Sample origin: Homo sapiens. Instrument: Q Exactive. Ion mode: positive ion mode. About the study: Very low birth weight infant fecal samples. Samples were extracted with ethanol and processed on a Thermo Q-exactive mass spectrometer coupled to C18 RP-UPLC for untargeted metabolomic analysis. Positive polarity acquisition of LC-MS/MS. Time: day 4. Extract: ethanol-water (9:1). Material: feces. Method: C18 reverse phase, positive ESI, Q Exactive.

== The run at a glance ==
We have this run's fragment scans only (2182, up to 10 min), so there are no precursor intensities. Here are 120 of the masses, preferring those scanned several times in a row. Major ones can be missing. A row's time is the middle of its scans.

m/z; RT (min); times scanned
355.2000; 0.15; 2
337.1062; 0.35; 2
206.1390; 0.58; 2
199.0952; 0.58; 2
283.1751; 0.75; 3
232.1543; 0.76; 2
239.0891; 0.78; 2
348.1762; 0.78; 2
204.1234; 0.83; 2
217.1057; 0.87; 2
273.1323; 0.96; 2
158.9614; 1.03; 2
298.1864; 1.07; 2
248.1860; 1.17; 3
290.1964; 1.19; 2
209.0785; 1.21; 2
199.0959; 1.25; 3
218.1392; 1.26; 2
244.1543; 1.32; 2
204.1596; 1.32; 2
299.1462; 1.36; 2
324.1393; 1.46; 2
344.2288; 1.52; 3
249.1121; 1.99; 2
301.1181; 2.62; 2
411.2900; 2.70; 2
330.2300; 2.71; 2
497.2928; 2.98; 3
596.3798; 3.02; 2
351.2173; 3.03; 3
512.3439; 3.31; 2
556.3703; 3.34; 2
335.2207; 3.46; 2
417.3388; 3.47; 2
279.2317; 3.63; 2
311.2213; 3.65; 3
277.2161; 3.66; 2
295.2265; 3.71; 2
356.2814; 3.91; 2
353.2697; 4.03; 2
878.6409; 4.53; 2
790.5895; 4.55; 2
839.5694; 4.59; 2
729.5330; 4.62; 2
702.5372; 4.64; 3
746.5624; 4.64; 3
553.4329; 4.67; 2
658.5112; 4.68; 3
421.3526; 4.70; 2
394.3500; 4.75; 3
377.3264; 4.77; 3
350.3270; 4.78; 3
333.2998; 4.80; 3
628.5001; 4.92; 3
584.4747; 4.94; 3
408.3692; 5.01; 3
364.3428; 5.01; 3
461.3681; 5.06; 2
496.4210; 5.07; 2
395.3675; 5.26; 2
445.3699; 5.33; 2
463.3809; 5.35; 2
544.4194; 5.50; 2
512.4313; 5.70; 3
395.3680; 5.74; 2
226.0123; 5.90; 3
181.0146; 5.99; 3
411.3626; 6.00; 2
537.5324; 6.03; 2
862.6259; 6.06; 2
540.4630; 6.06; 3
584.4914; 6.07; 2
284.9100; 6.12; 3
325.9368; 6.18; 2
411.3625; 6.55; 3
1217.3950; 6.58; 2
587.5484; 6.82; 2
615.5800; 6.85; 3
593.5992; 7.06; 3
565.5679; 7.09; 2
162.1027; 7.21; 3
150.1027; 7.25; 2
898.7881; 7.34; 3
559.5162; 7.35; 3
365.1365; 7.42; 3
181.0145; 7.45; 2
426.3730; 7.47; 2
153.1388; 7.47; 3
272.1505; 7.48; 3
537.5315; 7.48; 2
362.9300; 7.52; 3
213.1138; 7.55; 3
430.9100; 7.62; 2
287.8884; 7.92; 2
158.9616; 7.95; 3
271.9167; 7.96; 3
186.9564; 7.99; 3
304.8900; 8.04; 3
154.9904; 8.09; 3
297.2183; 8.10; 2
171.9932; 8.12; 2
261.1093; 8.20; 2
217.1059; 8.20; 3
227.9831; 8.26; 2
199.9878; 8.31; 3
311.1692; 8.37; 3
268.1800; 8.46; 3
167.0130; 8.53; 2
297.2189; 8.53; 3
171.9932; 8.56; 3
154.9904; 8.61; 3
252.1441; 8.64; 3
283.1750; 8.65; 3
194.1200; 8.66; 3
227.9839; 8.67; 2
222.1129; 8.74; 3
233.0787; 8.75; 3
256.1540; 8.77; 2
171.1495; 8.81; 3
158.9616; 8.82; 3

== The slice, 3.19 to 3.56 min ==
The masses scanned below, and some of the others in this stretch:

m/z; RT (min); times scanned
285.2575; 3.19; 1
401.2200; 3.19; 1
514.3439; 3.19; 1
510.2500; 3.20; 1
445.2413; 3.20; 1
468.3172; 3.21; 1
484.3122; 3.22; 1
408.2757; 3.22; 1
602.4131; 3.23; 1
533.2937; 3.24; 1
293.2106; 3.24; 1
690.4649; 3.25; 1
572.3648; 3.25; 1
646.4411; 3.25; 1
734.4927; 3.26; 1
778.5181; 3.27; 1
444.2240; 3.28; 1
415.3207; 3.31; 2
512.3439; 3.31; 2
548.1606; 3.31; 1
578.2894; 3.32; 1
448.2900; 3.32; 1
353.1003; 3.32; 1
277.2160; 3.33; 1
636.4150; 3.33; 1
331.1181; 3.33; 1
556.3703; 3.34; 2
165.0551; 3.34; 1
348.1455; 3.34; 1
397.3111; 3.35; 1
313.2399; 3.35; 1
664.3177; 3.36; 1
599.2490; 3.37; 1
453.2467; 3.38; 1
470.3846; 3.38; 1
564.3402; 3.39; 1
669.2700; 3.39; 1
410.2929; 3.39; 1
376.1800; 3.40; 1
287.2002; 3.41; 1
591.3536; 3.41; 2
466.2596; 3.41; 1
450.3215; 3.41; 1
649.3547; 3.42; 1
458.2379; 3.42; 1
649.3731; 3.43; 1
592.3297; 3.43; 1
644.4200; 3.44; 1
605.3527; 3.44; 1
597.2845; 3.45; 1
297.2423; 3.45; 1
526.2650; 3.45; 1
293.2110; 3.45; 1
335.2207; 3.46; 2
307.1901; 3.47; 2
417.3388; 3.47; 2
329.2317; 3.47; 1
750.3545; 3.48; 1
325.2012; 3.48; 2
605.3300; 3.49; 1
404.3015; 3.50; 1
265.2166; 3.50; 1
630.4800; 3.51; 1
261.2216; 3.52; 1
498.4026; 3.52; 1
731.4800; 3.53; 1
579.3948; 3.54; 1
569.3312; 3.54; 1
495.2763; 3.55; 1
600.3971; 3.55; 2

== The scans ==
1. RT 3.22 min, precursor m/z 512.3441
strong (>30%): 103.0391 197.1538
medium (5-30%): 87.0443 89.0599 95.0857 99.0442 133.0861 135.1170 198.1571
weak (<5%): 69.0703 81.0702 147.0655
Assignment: By mass alone: 135.1170 C10H15+, 103.0391 C4H7O3+, 95.0857 C7H11+, 89.0599 C4H9O2+, 87.0443 C4H7O2+. Tentative formulas, best first: C24H50NO10+, score 0.49.

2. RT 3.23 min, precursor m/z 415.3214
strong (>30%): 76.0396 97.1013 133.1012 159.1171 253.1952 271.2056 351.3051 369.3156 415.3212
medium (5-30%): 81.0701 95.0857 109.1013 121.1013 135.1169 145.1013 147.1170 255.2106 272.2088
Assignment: Likely formula C27H42O3 ([M+H]+, ion C27H43O3+). (p = 0.85).
Ranked candidates for C27H42O3 [M+H]+: CC1CCC(C(C)C2CCC3C4CC=C5CC(O)CCC5(C)C4CCC23C)OC1=O, p=0.07; CC(C)CC=CC(C(=O)O)C1CCC2C3CC=C4CC(O)CCC4(C)C3CCC12C (in silico), p=0.04; none of these, p=0.89
Annotated peaks: 81.0701: C6H9+; 95.0857: C7H11+; 97.1013: C7H13+; 109.1013: C8H13+; 121.1013: C9H13+; 133.1012: C10H13+; 135.1169: C10H15+; 145.1013: C11H13+; 147.1170: C11H15+; 159.1171: C12H15+; 253.1952: C19H25+; 255.2106: C19H27+; 271.2056: C19H27O+; 351.3051: C26H39+ (loss of CH2O2 + H2O); 369.3156: C26H41O+ (loss of CH2O2); 415.3212: C27H43O3+ precursor

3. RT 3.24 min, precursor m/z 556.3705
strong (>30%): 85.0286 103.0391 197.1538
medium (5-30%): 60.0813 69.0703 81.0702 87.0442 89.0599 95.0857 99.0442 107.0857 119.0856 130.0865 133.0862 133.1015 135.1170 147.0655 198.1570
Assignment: Best ion formula, uncertain: C26H54NO11+. (p = 0.58).
Ranked candidates for C26H50O11 [M+NH4]+: CCCCCCCCCCCCCCOC1OC(CO)C(OC2OC(CO)C(O)C(O)C2O)C(O)C1O, p=0.21; none of these, p=0.79
Annotated peaks: 69.0703: C5H9+; 81.0702: C6H9+; 85.0286: C4H5O2+; 87.0442: C4H7O2+; 89.0599: C4H9O2+; 95.0857: C7H11+; 99.0442: C5H7O2+; 103.0391: C4H7O3+; 107.0857: C8H11+; 119.0856: C9H11+; 133.0862: C6H13O3+; 133.1015: C10H13+; 135.1170: C10H15+; 147.0655: C6H11O4+; 197.1538: C12H21O2+

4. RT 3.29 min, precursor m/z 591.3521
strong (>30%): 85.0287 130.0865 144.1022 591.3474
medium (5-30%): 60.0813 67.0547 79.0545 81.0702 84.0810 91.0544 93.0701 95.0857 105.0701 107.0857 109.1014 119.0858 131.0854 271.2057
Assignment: By mass alone: 131.0854 C10H11+, 119.0858 C9H11+, 109.1014 C8H13+, 107.0857 C8H11+, 105.0701 C8H9+, 95.0857 C7H11+, 93.0701 C7H9+, 91.0544 C7H7+, 85.0287 C4H5O2+, 84.0810 C5H10N+, 81.0702 C6H9+, 79.0545 C6H7+, 67.0547 C5H7+, 60.0813 C3H10N+.

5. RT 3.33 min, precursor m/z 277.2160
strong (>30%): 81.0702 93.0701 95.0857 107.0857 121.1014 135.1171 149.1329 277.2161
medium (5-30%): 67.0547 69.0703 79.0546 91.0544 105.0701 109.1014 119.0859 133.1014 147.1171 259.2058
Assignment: Ion formula C18H29O2+; adduct and structure open. (p = 1.00). Class: Fatty Acyls.
Annotated peaks: 67.0547: C5H7+; 69.0703: C5H9+; 79.0546: C6H7+; 81.0702: C6H9+; 91.0544: C7H7+; 93.0701: C7H9+; 95.0857: C7H11+; 105.0701: C8H9+; 107.0857: C8H11+; 109.1014: C8H13+; 119.0859: C9H11+; 121.1014: C9H13+; 133.1014: C10H13+; 135.1171: C10H15+; 147.1171: C11H15+; 149.1329: C11H17+; 259.2058: C18H27O+ (loss of H2O); 277.2161: C18H29O2+ precursor

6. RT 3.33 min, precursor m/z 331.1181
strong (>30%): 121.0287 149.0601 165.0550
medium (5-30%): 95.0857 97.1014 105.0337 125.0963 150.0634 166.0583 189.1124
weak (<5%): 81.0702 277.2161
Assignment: Likely formula C18H18O6 ([M+H]+, ion C18H19O6+). (p = 0.98). Class: Benzene and substituted derivatives.
Ranked candidates for C18H18O6 [M+H]+: O=C(OCCOCCOC(=O)c1ccc(O)cc1)c1ccccc1 (in silico), p=0.15; O=C(OCCOCCOC(=O)c1ccccc1O)c1ccccc1 (in silico), p=0.03; none of these, p=0.82
Annotated peaks: 81.0702: C6H9+; 95.0857: C7H11+; 97.1014: C7H13+; 105.0337: C7H5O+; 121.0287: C7H5O2+; 125.0963: C8H13O+; 149.0601: C9H9O2+; 165.0550: C9H9O3+

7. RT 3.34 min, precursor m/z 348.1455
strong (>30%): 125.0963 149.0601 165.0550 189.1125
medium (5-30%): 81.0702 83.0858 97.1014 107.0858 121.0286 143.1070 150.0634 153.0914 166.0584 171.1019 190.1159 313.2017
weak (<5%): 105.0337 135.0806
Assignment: Elutes with scan 6, and the two masses fit one molecule, C18H18O6, as [M+H]+ there and [M+NH4]+ here. So this ion is probably C18H22NO6+.
Ranked candidates for C18H18O6 [M+NH4]+: O=C(OCCOCCOC(=O)c1ccc(O)cc1)c1ccccc1 (in silico), p=0.06; O=C(OCCOCCOC(=O)c1ccccc1O)c1ccccc1 (in silico), p=0.04; none of these, p=0.90
Annotated peaks: 81.0702: C6H9+; 83.0858: C6H11+; 97.1014: C7H13+; 105.0337: C7H5O+; 107.0858: C8H11+; 121.0286: C7H5O2+; 125.0963: C8H13O+; 135.0806: C9H11O+; 143.1070: C8H15O2+; 149.0601: C9H9O2+; 153.0914: C9H13O2+; 165.0550: C9H9O3+; 171.1019: C9H15O3+; 189.1125: C9H17O4+

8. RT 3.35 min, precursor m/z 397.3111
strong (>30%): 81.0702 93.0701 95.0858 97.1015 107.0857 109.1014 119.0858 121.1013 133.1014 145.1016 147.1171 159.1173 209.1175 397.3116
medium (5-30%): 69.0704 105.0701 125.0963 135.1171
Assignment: Appears at about the same time as scan 2, and the two masses fit one molecule, C27H42O3, as [M+H]+ there and [M+H-H2O]+ here. The ion is then C27H41O2+.
Ranked candidates: 3beta,7alpha-Dihydroxy-5-cholestenoate, CC(CCCC(C)C1CCC2C3C(O)C=C4CC(O)CCC4(C)C3CCC12C)C(=O)O as [M+H-2H2O]+, p=0.08; delta7-Dafachronic acid, CC(CCCC(C)C1CCC2C3=CCC4CC(=O)CCC4(C)C3CCC21C)C(=O)O as [M+H-H2O]+, p=0.03; none of these, p=0.89
Annotated peaks: 69.0704: C5H9+; 81.0702: C6H9+; 93.0701: C7H9+; 95.0858: C7H11+; 97.1015: C7H13+; 105.0701: C8H9+; 107.0857: C8H11+; 109.1014: C8H13+; 119.0858: C9H11+; 121.1013: C9H13+; 125.0963: C8H13O+; 133.1014: C10H13+; 135.1171: C10H15+; 145.1016: C11H13+; 147.1171: C11H15+; 159.1173: C12H15+; 397.3116: C27H41O2+ precursor

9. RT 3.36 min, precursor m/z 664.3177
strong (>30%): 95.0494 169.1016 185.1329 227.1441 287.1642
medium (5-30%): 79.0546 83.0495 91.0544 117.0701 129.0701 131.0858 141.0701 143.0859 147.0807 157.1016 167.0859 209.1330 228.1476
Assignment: Likely formula C30H46O15 ([M+NH4]+, ion C30H50NO15+). (p = 0.92).
Annotated peaks: 79.0546: C6H7+; 83.0495: C5H7O+; 91.0544: C7H7+; 95.0494: C6H7O+; 117.0701: C9H9+; 129.0701: C10H9+; 131.0858: C10H11+; 141.0701: C11H9+; 143.0859: C11H11+; 147.0807: C10H11O+; 157.1016: C12H13+; 167.0859: C13H11+; 169.1016: C13H13+; 185.1329: C14H17+; 209.1330: C16H17+; 227.1441: C16H19O+; 287.1642: C18H23O3+

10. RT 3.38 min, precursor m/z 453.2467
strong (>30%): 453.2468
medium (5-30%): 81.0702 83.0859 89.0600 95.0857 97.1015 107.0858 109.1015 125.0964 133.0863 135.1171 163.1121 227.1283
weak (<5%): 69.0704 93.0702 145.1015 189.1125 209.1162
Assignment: Best ion formula, uncertain: C24H37O8+. Another ion of the same compound would help confirm this. (p = 0.68).
Annotated peaks: 69.0704: C5H9+; 81.0702: C6H9+; 83.0859: C6H11+; 89.0600: C4H9O2+; 93.0702: C7H9+; 95.0857: C7H11+; 97.1015: C7H13+; 107.0858: C8H11+; 109.1015: C8H13+; 125.0964: C8H13O+; 133.0863: C6H13O3+; 135.1171: C10H15+; 145.1015: C11H13+; 163.1121: C11H15O+; 189.1125: C9H17O4+; 227.1283: C12H19O4+; 453.2468: C24H37O8+ precursor

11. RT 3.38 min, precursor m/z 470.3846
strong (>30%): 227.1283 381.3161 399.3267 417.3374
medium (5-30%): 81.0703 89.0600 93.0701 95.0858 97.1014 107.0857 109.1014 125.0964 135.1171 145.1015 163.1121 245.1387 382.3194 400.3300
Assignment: Likely formula C27H48O5 ([M+NH4]+, ion C27H52NO5+). (p = 0.97).
Annotated peaks: 81.0703: C6H9+; 93.0701: C7H9+; 95.0858: C7H11+; 97.1014: C7H13+; 107.0857: C8H11+; 109.1014: C8H13+; 125.0964: C8H13O+; 135.1171: C10H15+; 145.1015: C11H13+; 163.1121: C11H15O+; 227.1283: C12H19O4+; 245.1387: C12H21O5+; 381.3161: C27H41O+; 399.3267: C27H43O2+; 417.3374: C27H45O3+ (loss of 2 H2O + NH3)

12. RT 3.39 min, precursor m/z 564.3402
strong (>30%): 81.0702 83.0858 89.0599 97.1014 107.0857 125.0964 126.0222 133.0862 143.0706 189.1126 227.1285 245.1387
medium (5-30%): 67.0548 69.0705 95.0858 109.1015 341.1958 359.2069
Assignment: Likely formula C27H46O11 ([M+NH4]+, ion C27H50NO11+). (p = 0.96).
Annotated peaks: 67.0548: C5H7+; 69.0705: C5H9+; 81.0702: C6H9+; 83.0858: C6H11+; 89.0599: C4H9O2+; 95.0858: C7H11+; 97.1014: C7H13+; 107.0857: C8H11+; 109.1015: C8H13+; 125.0964: C8H13O+; 133.0862: C6H13O3+; 143.0706: C7H11O3+; 189.1126: C9H17O4+; 227.1285: C12H19O4+; 245.1387: C12H21O5+; 341.1958: C18H29O6+; 359.2069: C18H31O7+

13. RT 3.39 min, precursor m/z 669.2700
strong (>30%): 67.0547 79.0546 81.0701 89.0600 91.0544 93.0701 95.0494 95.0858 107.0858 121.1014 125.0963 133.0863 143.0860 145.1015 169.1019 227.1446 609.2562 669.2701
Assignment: Likely formula C30H46O15 ([M+Na]+, ion C30H46NaO15+). Another ion of the same compound would help confirm this. (p = 0.74).
Annotated peaks: 67.0547: C5H7+; 79.0546: C6H7+; 81.0701: C6H9+; 89.0600: C4H9O2+; 91.0544: C7H7+; 93.0701: C7H9+; 95.0494: C6H7O+; 95.0858: C7H11+; 107.0858: C8H11+; 121.1014: C9H13+; 125.0963: C8H13O+; 133.0863: C6H13O3+; 143.0860: C11H11+; 145.1015: C11H13+; 169.1019: C13H13+; 227.1446: C16H19O+; 669.2701: C30H46NaO15+ precursor

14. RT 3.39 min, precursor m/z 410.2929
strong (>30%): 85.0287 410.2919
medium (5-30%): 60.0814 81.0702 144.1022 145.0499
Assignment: Level 3: CAR 16:3;O | C23H39NO5 | [M+H]+.
Annotated peaks: 60.0814: C3H10N+; 81.0702: C6H9+; 85.0287: C4H5O2+; 144.1022: C7H14NO2+; 145.0499: C6H9O4+; 410.2919: C23H40NO5+ precursor

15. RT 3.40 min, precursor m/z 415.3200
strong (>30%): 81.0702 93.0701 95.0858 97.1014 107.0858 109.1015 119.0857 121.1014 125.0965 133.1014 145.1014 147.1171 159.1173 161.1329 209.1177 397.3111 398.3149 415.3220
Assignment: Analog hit: a known compound | CCOC(=O)CCC(C)C1CCC2C3CCC4CC(O)CCC4(C)C3CC(O)C12C | [M+H-H2O]+ | delta +12.0000 | +C. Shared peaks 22, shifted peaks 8. Ion formula C27H43O3+. The link is tentative.
Annotated peaks: 81.0702: C6H9+; 93.0701: C7H9+; 95.0858: C7H11+; 107.0858: C8H11+; 109.1015: C8H13+; 119.0857: C9H11+; 121.1014: C9H13+; 133.1014: C10H13+; 145.1014: C11H13+; 147.1171: C11H15+; 159.1173: C12H15+; 161.1329: C12H17+; 397.3111: C27H41O2+ (loss of H2O); 415.3220: C27H43O3+ precursor

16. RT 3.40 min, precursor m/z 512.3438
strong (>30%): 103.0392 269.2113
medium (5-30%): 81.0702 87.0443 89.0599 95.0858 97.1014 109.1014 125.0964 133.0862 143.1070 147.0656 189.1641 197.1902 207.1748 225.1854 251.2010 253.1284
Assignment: Best ion formula, uncertain: C24H50NO10+. (p = 0.69).
Annotated peaks: 81.0702: C6H9+; 87.0443: C4H7O2+; 89.0599: C4H9O2+; 95.0858: C7H11+; 97.1014: C7H13+; 103.0392: C4H7O3+; 109.1014: C8H13+; 125.0964: C8H13O+; 133.0862: C6H13O3+; 143.1070: C8H15O2+; 147.0656: C6H11O4+; 189.1641: C14H21+; 197.1902: C13H25O+; 207.1748: C14H23O+; 225.1854: C14H25O2+; 251.2010: C16H27O2+; 253.1284: C10H21O7+; 269.2113: C16H29O3+

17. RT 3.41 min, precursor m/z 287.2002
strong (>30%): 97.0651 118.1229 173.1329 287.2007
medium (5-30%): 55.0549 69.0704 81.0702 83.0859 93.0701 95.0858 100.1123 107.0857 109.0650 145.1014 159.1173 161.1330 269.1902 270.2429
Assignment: Likely formula C19H26O2 ([M+H]+, ion C19H27O2+). (p = 0.72).
Ranked candidates for C19H26O2 [M+H]+: CC12CCC3C(CCC4=CC(=O)CCC43C)C1=CCC2O, p=0.27; CC1CC2=CC(=O)CCC2C2CCC3(C)C(=O)CCC3C12, p=0.03; none of these, p=0.70
Annotated peaks: 55.0549: C4H7+; 69.0704: C5H9+; 81.0702: C6H9+; 83.0859: C6H11+; 93.0701: C7H9+; 95.0858: C7H11+; 97.0651: C6H9O+; 107.0857: C8H11+; 109.0650: C7H9O+; 145.1014: C11H13+; 159.1173: C12H15+; 161.1330: C12H17+; 173.1329: C13H17+; 269.1902: C19H25O+ (loss of H2O); 287.2007: C19H27O2+ precursor

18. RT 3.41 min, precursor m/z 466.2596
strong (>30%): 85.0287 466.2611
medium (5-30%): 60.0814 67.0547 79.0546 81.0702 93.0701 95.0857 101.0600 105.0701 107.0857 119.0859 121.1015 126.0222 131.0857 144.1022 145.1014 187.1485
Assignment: Tentative formulas, best first: C28H36NO5+, score 0.69. If right, neutral C28H35NO5, [M+H]+. If C28H36NO5+: fragment formulas: 187.1485 C14H19+, 145.1014 C11H13+, 144.1022 C7H14NO2+, 131.0857 C10H11+, 121.1015 C9H13+, 119.0859 C9H11+, 107.0857 C8H11+, 105.0701 C8H9+, 101.0600 C5H9O2+, 95.0857 C7H11+, 93.0701 C7H9+, 85.0287 C4H5O2+, 81.0702 C6H9+, 79.0546 C6H7+, 67.0547 C5H7+, 60.0814 C3H10N+.

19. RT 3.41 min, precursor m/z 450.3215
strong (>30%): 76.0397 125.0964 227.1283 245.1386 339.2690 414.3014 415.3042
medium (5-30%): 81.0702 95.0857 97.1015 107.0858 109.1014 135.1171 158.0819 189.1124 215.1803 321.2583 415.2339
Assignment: glycodeoxycholic acid, CC(CCC(=O)NCC(=O)O)C1CCC2C3CCC4CC(O)CCC4(C)C3CC(O)C12C or a close isomer (C26H43NO5, [M+H]+). (p = 0.97). Class: Steroids and steroid derivatives.
Ranked candidates for C26H43NO5 [M+H]+: glycodeoxycholic acid, CC(CCC(=O)NCC(=O)O)C1CCC2C3CCC4CC(O)CCC4(C)C3CC(O)C12C, p=0.46; CC(CCC(=O)NCC(=O)O)C1CCC2C3C(O)CC4CCCCC4(C)C3CC(O)C12C (in silico), p=0.05; none of these, p=0.49
Annotated peaks: 76.0397: C2H6NO2+; 81.0702: C6H9+; 95.0857: C7H11+; 97.1015: C7H13+; 107.0858: C8H11+; 109.1014: C8H13+; 125.0964: C8H13O+; 135.1171: C10H15+; 158.0819: C7H12NO3+; 189.1124: C9H17O4+; 215.1803: C16H23+; 227.1283: C12H19O4+; 245.1386: C12H21O5+; 321.2583: C24H33+; 339.2690: C24H35O+; 414.3014: C26H40NO3+ (loss of 2 H2O)

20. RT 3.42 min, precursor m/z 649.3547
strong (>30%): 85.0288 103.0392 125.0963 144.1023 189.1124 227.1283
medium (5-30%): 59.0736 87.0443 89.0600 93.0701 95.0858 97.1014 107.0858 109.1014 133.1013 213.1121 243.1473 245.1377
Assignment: By mass alone: 144.1023 C7H14NO2+, 133.1013 C10H13+, 109.1014 C8H13+, 107.0858 C8H11+, 103.0392 C4H7O3+, 97.1014 C7H13+, 95.0858 C7H11+, 93.0701 C7H9+, 89.0600 C4H9O2+, 87.0443 C4H7O2+, 85.0288 C4H5O2+. Tentative formulas, best first: C30H53N2O13+, score 0.10.

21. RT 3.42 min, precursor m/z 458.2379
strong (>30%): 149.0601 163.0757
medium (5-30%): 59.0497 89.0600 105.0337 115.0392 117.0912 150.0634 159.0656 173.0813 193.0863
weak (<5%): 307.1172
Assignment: Likely formula C22H32O9 ([M+NH4]+, ion C22H36NO9+). (p = 0.96). Class: Benzene and substituted derivatives.
Annotated peaks: 59.0497: C3H7O+; 89.0600: C4H9O2+; 105.0337: C7H5O+; 115.0392: C5H7O3+; 117.0912: C6H13O2+; 149.0601: C9H9O2+; 159.0656: C7H11O4+; 163.0757: C10H11O2+; 173.0813: C8H13O4+; 193.0863: C11H13O3+

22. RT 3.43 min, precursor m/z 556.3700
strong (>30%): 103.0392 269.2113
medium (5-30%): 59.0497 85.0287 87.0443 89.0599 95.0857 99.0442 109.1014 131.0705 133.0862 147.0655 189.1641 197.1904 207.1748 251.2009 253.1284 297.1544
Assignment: By mass alone: 133.0862 C6H13O3+, 109.1014 C8H13+, 103.0392 C4H7O3+, 95.0857 C7H11+, 89.0599 C4H9O2+, 87.0443 C4H7O2+, 85.0287 C4H5O2+, 59.0497 C3H7O+. Tentative formulas, best first: C26H54NO11+, score 0.43.

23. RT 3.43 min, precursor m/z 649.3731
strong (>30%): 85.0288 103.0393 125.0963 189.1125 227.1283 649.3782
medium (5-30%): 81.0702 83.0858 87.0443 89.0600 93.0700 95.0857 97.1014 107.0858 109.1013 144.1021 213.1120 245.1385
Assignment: By mass alone: 109.1013 C8H13+, 107.0858 C8H11+, 103.0393 C4H7O3+, 97.1014 C7H13+, 95.0857 C7H11+, 93.0700 C7H9+, 89.0600 C4H9O2+, 87.0443 C4H7O2+, 85.0288 C4H5O2+, 83.0858 C6H11+, 81.0702 C6H9+.

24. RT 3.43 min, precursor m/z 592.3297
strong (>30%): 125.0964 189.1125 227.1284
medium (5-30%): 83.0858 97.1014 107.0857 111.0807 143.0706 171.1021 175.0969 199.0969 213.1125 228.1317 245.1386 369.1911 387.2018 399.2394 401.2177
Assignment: Best ion formula, uncertain: C28H50NO12+.
Annotated peaks: 83.0858: C6H11+; 97.1014: C7H13+; 107.0857: C8H11+; 111.0807: C7H11O+; 125.0964: C8H13O+; 143.0706: C7H11O3+; 171.1021: C9H15O3+; 175.0969: C8H15O4+; 189.1125: C9H17O4+; 199.0969: C10H15O4+; 213.1125: C11H17O4+; 227.1284: C12H19O4+; 245.1386: C12H21O5+; 369.1911: C19H29O7+; 387.2018: C19H31O8+; 399.2394: C21H35O7+; 401.2177: C20H33O8+

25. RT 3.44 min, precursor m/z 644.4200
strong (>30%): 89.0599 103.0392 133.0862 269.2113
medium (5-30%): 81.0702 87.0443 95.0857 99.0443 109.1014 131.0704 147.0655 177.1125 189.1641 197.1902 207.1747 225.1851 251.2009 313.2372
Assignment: Best ion formula, uncertain: C30H62NO13+. (p = 0.53).
Annotated peaks: 81.0702: C6H9+; 87.0443: C4H7O2+; 89.0599: C4H9O2+; 95.0857: C7H11+; 99.0443: C5H7O2+; 103.0392: C4H7O3+; 109.1014: C8H13+; 131.0704: C6H11O3+; 133.0862: C6H13O3+; 147.0655: C6H11O4+; 177.1125: C8H17O4+; 189.1641: C14H21+; 197.1902: C13H25O+; 207.1747: C14H23O+; 225.1851: C14H25O2+; 251.2009: C16H27O2+; 269.2113: C16H29O3+; 313.2372: C18H33O4+

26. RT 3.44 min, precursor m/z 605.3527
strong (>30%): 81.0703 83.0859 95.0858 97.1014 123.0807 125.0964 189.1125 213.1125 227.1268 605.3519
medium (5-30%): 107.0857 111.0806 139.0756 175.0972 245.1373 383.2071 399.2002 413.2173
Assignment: Best ion formula, uncertain: C30H53O12+. A better scan would help confirm this. (p = 0.62).
Annotated peaks: 81.0703: C6H9+; 83.0859: C6H11+; 95.0858: C7H11+; 97.1014: C7H13+; 107.0857: C8H11+; 111.0806: C7H11O+; 123.0807: C8H11O+; 125.0964: C8H13O+; 139.0756: C8H11O2+; 175.0972: C8H15O4+; 189.1125: C9H17O4+; 213.1125: C11H17O4+; 383.2071: C20H31O7+; 399.2002: C20H31O8+; 413.2173: C21H33O8+; 605.3519: C30H53O12+ precursor

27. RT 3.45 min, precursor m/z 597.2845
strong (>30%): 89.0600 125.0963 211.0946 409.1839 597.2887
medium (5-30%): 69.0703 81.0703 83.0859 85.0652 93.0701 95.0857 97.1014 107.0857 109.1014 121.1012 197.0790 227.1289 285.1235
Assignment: Best ion formula, uncertain: C26H49N2O9S2+. A better scan would help confirm this. (p = 0.57).
Annotated peaks: 69.0703: C5H9+; 81.0703: C6H9+; 83.0859: C6H11+; 85.0652: C5H9O+; 89.0600: C4H9O2+; 93.0701: C7H9+; 95.0857: C7H11+; 97.1014: C7H13+; 107.0857: C8H11+; 109.1014: C8H13+; 121.1012: C9H13+; 125.0963: C8H13O+; 197.0790: C6H17N2OS2+; 211.0946: C7H19N2OS2+; 227.1289: C12H19O4+; 285.1235: C16H17N2O3+; 409.1839: C17H33N2O5S2+; 597.2887: C26H49N2O9S2+ precursor

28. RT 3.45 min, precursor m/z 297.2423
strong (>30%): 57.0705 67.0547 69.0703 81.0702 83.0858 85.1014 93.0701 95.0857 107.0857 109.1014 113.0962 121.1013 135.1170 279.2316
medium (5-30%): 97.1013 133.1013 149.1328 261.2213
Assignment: Ion formula C18H33O3+; adduct and structure open. A better scan would help confirm this. (p = 0.97).
Annotated peaks: 57.0705: C4H9+; 67.0547: C5H7+; 69.0703: C5H9+; 81.0702: C6H9+; 83.0858: C6H11+; 85.1014: C6H13+; 93.0701: C7H9+; 95.0857: C7H11+; 97.1013: C7H13+; 107.0857: C8H11+; 109.1014: C8H13+; 113.0962: C7H13O+; 121.1013: C9H13+; 133.1013: C10H13+; 135.1170: C10H15+; 149.1328: C11H17+; 261.2213: C18H29O+ (loss of 2 H2O); 279.2316: C18H31O2+ (loss of H2O)

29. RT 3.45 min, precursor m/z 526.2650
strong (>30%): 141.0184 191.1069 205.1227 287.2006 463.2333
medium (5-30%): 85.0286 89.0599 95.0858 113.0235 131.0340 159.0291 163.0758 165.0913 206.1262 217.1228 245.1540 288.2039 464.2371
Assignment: Likely formula C26H36O10 ([M+NH4]+, ion C26H40NO10+). (p = 0.87). Class: Prenol lipids.
Annotated peaks: 85.0286: C4H5O2+; 89.0599: C4H9O2+; 95.0858: C7H11+; 113.0235: C5H5O3+; 131.0340: C5H7O4+; 141.0184: C6H5O4+; 159.0291: C6H7O5+; 163.0758: C10H11O2+; 165.0913: C10H13O2+; 191.1069: C12H15O2+; 205.1227: C13H17O2+; 217.1228: C14H17O2+; 245.1540: C16H21O2+; 287.2006: C19H27O2+; 463.2333: C25H35O8+ (loss of CH5NO2)

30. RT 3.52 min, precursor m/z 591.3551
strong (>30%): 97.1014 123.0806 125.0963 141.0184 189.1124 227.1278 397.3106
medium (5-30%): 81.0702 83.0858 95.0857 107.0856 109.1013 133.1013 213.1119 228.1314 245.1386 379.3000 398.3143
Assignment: Best ion formula, uncertain: C33H51O9+. (p = 0.76).
Annotated peaks: 81.0702: C6H9+; 83.0858: C6H11+; 95.0857: C7H11+; 97.1014: C7H13+; 107.0856: C8H11+; 109.1013: C8H13+; 123.0806: C8H11O+; 125.0963: C8H13O+; 133.1013: C10H13+; 141.0184: C6H5O4+; 189.1124: C9H17O4+; 213.1119: C11H17O4+; 227.1278: C12H19O4+; 245.1386: C12H21O5+; 379.3000: C27H39O+; 397.3106: C27H41O2+

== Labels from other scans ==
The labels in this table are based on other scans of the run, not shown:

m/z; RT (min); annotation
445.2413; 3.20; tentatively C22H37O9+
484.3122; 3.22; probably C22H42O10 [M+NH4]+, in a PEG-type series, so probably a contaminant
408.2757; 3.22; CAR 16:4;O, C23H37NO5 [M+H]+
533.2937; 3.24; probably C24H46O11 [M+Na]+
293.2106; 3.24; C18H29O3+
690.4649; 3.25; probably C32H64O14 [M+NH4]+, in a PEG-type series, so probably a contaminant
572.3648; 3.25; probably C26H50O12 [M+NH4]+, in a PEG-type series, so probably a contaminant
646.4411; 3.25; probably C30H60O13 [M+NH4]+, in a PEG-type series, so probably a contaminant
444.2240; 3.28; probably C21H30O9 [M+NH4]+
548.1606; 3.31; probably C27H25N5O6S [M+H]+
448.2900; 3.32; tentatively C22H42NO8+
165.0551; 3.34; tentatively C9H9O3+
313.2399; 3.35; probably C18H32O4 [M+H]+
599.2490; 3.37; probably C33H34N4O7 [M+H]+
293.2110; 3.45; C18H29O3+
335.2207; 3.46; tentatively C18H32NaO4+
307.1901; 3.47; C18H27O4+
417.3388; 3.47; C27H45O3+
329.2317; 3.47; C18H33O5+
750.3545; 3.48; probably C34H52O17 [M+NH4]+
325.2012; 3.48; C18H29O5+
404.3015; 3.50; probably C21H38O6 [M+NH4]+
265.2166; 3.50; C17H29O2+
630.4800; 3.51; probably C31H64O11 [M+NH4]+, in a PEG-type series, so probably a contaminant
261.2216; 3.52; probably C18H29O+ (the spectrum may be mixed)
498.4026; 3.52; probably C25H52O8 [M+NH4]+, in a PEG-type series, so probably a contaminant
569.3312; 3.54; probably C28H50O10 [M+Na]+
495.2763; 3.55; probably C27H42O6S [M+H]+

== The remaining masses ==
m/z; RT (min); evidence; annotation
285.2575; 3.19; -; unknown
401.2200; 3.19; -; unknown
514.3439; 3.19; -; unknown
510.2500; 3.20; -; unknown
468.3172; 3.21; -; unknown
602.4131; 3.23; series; likely a PEG-type polymer or detergent, in a series with steps of C2H4O
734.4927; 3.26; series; likely a PEG-type polymer or detergent, in a series with steps of C2H4O
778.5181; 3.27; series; likely a PEG-type polymer or detergent, in a series with steps of C2H4O
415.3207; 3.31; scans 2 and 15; probably C27H42O3 [M+H]+
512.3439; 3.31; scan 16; tentatively C24H50NO10+
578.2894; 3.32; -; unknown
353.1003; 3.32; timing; probably [M+Na]+ of the molecule that gives 331.1181 (C18H18O6)
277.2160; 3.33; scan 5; C18H29O2+
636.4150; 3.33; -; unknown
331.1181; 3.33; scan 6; probably C18H18O6 [M+H]+
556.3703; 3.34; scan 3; tentatively C26H54NO11+
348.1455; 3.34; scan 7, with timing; probably [M+NH4]+ of the molecule that gives 331.1181 (C18H18O6)
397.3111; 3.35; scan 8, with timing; probably [M+H-H2O]+ of the molecule that gives 415.3207 (C27H42O3)
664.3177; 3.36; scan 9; probably C30H46O15 [M+NH4]+
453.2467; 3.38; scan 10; tentatively C24H37O8+
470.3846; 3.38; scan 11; probably C27H48O5 [M+NH4]+
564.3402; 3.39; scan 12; probably C27H46O11 [M+NH4]+
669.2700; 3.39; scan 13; probably C30H46O15 [M+Na]+
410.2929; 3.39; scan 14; CAR 16:3;O, C23H39NO5 [M+H]+
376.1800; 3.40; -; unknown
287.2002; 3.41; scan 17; probably C19H26O2 [M+H]+
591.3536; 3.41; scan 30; tentatively C33H51O9+
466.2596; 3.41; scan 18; unknown
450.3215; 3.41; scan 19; glycodeoxycholic acid or an isomer, C26H43NO5 [M+H]+
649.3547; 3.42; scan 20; unknown
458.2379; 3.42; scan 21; probably C22H32O9 [M+NH4]+
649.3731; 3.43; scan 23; unknown
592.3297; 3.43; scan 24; tentatively C28H50NO12+
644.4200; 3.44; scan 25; tentatively C30H62NO13+
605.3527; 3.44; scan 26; tentatively C30H53O12+
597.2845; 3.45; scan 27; tentatively C26H49N2O9S2+
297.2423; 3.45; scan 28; probably C18H33O3+
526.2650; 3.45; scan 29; probably C26H36O10 [M+NH4]+
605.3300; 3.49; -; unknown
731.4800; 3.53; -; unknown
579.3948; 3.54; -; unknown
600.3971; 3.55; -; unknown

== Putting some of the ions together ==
- At 3.31 min, 2 masses probably come from one molecule, C27H42O3: 415.3207 [M+H]+ and 397.3111 [M+H-H2O]+.
- At 3.33 min, 3 masses probably come from one molecule, C18H18O6: 331.1181 [M+H]+, 353.1003 [M+Na]+ and 348.1455 [M+NH4]+.